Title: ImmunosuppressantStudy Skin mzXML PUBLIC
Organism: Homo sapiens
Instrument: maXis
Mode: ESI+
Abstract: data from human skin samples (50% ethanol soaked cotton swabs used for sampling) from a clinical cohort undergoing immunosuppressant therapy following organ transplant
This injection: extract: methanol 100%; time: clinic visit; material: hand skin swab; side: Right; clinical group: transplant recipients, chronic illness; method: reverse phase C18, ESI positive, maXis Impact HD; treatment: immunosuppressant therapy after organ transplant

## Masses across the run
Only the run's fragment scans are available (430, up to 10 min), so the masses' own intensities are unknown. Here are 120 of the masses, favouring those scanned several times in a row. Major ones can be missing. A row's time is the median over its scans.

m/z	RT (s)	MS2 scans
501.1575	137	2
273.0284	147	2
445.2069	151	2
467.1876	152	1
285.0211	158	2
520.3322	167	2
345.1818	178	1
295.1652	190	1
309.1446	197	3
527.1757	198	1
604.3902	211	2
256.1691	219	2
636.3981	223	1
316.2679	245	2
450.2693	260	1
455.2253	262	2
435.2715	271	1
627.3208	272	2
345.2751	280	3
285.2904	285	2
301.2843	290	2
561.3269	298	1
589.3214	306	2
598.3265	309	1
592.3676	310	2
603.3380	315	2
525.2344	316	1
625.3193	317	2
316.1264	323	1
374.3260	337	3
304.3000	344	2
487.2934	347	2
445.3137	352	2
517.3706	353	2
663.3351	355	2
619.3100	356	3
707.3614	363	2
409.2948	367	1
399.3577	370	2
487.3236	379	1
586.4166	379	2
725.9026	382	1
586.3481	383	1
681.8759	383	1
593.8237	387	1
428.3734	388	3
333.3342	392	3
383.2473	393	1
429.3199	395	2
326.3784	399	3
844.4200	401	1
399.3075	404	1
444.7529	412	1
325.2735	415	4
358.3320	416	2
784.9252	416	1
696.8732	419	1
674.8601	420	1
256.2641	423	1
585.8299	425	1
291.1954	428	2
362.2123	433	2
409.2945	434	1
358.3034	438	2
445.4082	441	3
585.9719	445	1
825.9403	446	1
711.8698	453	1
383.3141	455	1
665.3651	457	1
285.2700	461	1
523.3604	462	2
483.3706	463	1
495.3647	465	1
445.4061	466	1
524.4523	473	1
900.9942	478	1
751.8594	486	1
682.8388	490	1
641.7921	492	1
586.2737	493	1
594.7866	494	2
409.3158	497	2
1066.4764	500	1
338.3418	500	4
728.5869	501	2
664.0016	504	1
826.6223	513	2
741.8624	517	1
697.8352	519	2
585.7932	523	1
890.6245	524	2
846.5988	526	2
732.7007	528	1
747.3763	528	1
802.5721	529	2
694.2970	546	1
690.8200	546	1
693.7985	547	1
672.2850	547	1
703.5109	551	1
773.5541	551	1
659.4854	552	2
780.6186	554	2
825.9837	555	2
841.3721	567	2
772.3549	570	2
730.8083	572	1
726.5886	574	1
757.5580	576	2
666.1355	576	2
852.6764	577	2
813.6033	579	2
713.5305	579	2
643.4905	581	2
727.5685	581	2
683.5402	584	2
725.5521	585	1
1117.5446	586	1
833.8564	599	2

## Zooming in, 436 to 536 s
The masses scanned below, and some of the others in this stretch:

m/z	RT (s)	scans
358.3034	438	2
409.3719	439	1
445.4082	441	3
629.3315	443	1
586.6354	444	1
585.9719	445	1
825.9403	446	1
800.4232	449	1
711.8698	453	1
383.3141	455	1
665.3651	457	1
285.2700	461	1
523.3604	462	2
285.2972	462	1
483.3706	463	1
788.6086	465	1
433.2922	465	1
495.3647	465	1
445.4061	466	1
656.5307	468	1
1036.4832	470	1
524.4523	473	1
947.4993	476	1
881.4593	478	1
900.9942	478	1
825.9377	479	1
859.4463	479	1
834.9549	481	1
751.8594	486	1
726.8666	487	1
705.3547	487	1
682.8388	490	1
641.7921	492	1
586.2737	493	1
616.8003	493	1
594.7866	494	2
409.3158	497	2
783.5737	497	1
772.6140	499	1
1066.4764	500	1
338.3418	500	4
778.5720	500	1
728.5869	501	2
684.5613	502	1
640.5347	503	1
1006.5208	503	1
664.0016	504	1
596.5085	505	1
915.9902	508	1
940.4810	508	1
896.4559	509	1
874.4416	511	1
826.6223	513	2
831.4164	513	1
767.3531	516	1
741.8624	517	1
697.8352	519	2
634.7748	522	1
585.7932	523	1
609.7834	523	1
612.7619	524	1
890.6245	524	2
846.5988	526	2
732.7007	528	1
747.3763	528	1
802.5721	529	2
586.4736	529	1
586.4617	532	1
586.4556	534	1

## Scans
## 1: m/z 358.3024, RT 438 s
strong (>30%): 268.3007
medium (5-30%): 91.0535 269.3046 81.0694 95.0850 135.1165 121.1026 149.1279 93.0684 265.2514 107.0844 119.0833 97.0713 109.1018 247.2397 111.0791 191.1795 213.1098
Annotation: By mass alone: 149.1279 C6H17N2O2+, 135.1165 C10H15+, 109.1018 C8H13+, 95.0850 C7H11+, 91.0535 C7H7+, 81.0694 C6H9+. Formula: undetermined. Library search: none.

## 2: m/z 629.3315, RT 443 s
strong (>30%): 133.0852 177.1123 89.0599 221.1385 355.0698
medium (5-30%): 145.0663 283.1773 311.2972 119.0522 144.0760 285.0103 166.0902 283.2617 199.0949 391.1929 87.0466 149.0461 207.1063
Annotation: By mass alone: 144.0760 C5H10N3O2+, 89.0599 C4H9O2+. Formula: undetermined. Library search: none.

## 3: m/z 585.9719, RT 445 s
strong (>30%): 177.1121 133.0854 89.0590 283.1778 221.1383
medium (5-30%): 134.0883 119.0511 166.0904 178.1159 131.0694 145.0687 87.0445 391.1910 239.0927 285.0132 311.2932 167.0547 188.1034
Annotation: By mass alone: 89.0590 C4H9O2+, 87.0445 C4H7O2+. Formula: undetermined. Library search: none.

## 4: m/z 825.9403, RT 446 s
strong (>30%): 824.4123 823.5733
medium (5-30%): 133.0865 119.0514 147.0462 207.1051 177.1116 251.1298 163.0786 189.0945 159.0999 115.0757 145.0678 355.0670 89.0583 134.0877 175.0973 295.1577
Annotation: By mass alone: 115.0757 C6H11O2+. Formula: undetermined. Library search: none.

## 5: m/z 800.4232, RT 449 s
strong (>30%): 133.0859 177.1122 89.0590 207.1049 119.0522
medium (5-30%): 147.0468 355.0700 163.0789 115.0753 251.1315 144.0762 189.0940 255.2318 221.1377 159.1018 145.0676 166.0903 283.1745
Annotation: By mass alone: 144.0762 C5H10N3O2+, 89.0590 C4H9O2+. Formula: undetermined. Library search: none.

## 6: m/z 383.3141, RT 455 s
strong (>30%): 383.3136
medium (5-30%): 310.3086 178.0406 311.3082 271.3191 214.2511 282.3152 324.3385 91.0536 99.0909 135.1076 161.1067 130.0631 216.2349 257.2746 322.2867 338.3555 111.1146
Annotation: By mass alone: 161.1067 C10H13N2+, 99.0909 C5H11N2+, 91.0536 C7H7+. Formula: undetermined. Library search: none.

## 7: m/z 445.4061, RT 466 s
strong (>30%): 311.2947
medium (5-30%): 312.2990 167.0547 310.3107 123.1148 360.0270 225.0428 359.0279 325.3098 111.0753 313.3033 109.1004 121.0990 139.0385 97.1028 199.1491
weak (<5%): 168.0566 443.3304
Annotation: Best ion formula, uncertain: C30H53O2+. This scan alone may not settle the call.
Peak assignments: 109.1004 = C8H13+; 199.1491 = C15H19+; 311.2947 = C20H39O2+; 325.3098 = C21H41O2+

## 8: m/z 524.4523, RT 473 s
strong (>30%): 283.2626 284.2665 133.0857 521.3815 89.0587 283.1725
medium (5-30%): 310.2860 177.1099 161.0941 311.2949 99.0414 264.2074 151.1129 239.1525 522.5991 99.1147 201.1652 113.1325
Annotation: Best ion formula, uncertain: C28H62NO7+.

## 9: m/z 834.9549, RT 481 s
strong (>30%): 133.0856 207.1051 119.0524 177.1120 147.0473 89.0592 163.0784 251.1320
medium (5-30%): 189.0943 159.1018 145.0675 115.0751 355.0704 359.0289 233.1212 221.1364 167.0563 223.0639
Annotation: By mass alone: 89.0592 C4H9O2+. Formula: undetermined. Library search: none.

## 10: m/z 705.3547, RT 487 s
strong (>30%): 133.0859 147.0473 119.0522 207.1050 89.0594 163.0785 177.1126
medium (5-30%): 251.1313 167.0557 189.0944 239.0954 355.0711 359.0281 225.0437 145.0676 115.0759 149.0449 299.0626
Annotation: By mass alone: 115.0759 C6H11O2+, 89.0594 C4H9O2+. Formula: undetermined. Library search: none.

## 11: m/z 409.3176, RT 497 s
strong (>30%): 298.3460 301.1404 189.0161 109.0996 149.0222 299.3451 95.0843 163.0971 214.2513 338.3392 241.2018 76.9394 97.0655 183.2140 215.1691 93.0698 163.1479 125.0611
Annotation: By mass alone: 163.1479 C12H19+, 97.0655 C6H9O+, 93.0698 C7H9+. Formula: undetermined. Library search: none.

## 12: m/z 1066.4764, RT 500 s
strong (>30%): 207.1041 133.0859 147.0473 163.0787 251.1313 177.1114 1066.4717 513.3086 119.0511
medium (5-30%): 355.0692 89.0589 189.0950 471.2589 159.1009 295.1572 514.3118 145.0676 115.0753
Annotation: By mass alone: 89.0589 C4H9O2+. Formula: undetermined. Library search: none.

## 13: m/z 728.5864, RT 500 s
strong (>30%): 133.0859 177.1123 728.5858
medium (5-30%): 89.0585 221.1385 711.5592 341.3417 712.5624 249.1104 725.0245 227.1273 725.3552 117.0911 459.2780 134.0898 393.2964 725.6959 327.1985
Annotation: [M+NH4]+ of C38H78O11; a weak lead is CCCCCCCCCCCCCCCCCCOCCOCCOCCOCCOCCOCCOCCOCCOCCOCCO or something close to it. Likely class: Organooxygen compounds.
Possible structures for C38H78O11 [M+NH4]+ (probability): 38% CCCCCCCCCCCCCCCCCCOCCOCCOCCOCCOCCOCCOCCOCCOCCOCCO; 62% not listed
Peak assignments: 117.0911 = C6H13O2+; 227.1273 = C12H19O4+; 341.3417 = C22H45O2+; 459.2780 = C20H43O11+; 711.5592 = C38H79O11+; 728.5858 = C38H82NO11+ precursor

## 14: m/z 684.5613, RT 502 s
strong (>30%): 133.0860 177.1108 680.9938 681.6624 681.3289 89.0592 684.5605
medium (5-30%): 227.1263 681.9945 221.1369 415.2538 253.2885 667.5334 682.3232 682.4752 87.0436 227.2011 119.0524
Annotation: The ion is C36H78NO10+. This scan alone may not settle the call.

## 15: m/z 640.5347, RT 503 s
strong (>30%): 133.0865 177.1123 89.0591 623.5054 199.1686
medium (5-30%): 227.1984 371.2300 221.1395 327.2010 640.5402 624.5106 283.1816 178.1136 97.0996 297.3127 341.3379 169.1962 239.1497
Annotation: [M+NH4]+ of C34H70O9; a weak lead is CCCCCCCCCCCCCCCCCCOCCOCCOCCOCCOCCOCCOCCOCCO or something close to it. Likely class: Organooxygen compounds.
Possible structures for C34H70O9 [M+NH4]+ (probability): 43% CCCCCCCCCCCCCCCCCCOCCOCCOCCOCCOCCOCCOCCOCCO; 57% not listed
Peak assignments: 169.1962 = C12H25+; 199.1686 = C12H23O2+; 239.1497 = C10H23O6+; 327.2010 = C14H31O8+; 371.2300 = C16H35O9+; 623.5054 = C34H71O9+; 640.5402 = C34H74NO9+ precursor

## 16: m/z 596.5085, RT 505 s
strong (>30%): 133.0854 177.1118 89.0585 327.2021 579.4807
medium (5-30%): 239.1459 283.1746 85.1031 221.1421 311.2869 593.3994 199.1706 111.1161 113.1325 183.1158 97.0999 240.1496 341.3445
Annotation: Ion C32H70NO8+, likely [M+NH4]+ of C32H66O8; structure open.
Possible structures for C32H66O8 [M+NH4]+ (probability): 52% CCCCCCCCCCCCCCCCCCOCCOCCOCCOCCOCCOCCOCCO; 48% not listed
Peak assignments: 111.1161 = C8H15+; 113.1325 = C8H17+; 183.1158 = C14H15+; 199.1706 = C12H23O2+; 221.1421 = C13H19NO2+•; 283.1746 = C12H27O7+; 327.2021 = C14H31O8+; 579.4807 = C32H67O8+

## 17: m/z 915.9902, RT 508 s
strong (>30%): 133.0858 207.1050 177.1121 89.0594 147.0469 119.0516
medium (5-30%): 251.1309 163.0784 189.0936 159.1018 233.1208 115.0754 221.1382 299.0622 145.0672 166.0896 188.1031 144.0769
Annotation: By mass alone: 89.0594 C4H9O2+. Formula: undetermined. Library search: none.

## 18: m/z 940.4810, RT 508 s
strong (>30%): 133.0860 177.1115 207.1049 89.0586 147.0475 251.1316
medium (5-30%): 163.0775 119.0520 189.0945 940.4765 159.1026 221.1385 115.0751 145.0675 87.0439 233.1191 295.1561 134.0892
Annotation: By mass alone: 159.1026 C8H15O3+, 87.0439 C4H7O2+. Formula: undetermined. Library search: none.

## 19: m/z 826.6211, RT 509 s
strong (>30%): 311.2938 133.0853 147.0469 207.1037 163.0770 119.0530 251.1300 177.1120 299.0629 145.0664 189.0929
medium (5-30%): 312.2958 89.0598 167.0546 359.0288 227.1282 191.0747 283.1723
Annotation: By mass alone: 89.0598 C4H9O2+. Formula: undetermined. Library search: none.

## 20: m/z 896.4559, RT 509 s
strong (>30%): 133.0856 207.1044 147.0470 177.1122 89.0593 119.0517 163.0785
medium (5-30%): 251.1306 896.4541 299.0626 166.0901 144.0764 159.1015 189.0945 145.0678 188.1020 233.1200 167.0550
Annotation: By mass alone: 144.0764 C5H10N3O2+, 89.0593 C4H9O2+. Formula: undetermined. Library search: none.

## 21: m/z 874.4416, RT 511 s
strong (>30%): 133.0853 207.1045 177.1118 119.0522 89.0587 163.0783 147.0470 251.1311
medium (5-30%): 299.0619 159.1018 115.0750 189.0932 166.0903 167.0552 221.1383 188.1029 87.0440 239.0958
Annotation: By mass alone: 89.0587 C4H9O2+, 87.0440 C4H7O2+. Formula: undetermined. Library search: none.

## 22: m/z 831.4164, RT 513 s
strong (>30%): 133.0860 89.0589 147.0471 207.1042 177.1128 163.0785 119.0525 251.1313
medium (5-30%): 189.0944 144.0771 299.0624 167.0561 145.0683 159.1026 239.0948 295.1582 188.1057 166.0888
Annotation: By mass alone: 159.1026 C8H15O3+, 89.0589 C4H9O2+. Formula: undetermined. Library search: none.

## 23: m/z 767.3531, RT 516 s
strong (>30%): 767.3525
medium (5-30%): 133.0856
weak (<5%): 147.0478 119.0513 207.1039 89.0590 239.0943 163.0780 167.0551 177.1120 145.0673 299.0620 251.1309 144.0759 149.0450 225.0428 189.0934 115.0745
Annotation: By mass alone: 144.0759 C5H10N3O2+, 89.0590 C4H9O2+. Formula: undetermined. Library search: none.

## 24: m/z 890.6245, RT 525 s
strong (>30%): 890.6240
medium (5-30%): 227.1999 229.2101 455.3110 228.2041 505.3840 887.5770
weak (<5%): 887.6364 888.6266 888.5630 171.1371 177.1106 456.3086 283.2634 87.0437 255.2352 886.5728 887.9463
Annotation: By mass alone: 87.0437 C4H7O2+. Formula: undetermined. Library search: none.

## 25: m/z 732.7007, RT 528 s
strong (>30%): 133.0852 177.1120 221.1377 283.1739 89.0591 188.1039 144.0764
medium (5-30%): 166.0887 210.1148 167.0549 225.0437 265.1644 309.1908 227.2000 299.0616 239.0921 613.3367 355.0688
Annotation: By mass alone: 144.0764 C5H10N3O2+, 89.0591 C4H9O2+. Formula: undetermined. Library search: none.

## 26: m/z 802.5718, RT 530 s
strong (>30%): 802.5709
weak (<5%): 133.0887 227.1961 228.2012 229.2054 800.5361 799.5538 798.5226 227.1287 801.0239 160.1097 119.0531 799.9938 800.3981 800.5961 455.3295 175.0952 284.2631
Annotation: Best ion formula, uncertain: C42H82NaO12+. The selected precursor is its M+1 isotope peak.

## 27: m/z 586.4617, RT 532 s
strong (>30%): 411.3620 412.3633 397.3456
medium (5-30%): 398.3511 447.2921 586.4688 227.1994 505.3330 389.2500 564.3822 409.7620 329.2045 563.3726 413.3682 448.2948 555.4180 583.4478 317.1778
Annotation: Best ion formula, uncertain: C40H60NO2+.

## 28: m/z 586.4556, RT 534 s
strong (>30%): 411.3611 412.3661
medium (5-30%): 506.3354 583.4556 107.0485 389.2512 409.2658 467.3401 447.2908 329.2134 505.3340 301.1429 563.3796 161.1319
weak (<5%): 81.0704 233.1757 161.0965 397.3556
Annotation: Best ion formula, uncertain: C37H61O5+. The selected precursor is its M+1 isotope peak.

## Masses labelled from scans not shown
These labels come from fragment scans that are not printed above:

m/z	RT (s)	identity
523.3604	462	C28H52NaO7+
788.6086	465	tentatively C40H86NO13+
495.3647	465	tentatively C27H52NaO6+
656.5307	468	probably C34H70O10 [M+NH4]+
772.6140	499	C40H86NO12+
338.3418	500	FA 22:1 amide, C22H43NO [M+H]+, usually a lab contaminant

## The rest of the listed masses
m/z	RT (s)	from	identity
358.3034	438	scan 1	unknown
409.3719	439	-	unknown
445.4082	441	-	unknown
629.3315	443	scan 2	unknown
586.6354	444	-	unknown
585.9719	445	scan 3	unknown
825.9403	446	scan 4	unknown
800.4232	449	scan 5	unknown
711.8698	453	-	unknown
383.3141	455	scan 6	unknown
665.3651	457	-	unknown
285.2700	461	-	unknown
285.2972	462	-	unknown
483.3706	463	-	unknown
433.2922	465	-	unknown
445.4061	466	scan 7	tentatively C30H53O2+
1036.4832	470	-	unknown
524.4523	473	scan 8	tentatively C28H62NO7+
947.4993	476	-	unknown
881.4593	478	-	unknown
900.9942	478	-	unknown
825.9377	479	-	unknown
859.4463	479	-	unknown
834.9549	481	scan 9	unknown
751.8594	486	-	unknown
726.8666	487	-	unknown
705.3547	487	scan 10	unknown
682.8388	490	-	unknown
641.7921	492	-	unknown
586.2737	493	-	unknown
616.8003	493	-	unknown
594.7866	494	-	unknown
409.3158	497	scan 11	unknown
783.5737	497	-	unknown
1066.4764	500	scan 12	unknown
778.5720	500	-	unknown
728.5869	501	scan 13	tentatively CCCCCCCCCCCCCCCCCCOCCOCCOCCOCCOCCOCCOCCOCCOCCOCCO or an isomer, C38H78O11 [M+NH4]+, usually a lab contaminant
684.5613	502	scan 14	probably C36H78NO10+
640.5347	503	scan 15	tentatively CCCCCCCCCCCCCCCCCCOCCOCCOCCOCCOCCOCCOCCOCCO or an isomer, C34H70O9 [M+NH4]+, usually a lab contaminant
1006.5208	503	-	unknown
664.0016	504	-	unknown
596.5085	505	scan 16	probably C32H66O8 [M+NH4]+
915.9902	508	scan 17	unknown
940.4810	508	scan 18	unknown
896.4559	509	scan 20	unknown
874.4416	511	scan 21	unknown
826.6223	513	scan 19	unknown
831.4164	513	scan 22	unknown
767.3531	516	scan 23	unknown
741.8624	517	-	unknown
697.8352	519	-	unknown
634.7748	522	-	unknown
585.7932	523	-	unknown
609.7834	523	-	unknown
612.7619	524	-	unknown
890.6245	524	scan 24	unknown
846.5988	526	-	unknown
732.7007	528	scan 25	unknown
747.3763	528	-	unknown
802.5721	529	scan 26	perhaps an isotope peak of C42H82NaO12+
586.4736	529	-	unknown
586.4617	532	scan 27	tentatively C40H60NO2+
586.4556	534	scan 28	perhaps an isotope peak of C37H61O5+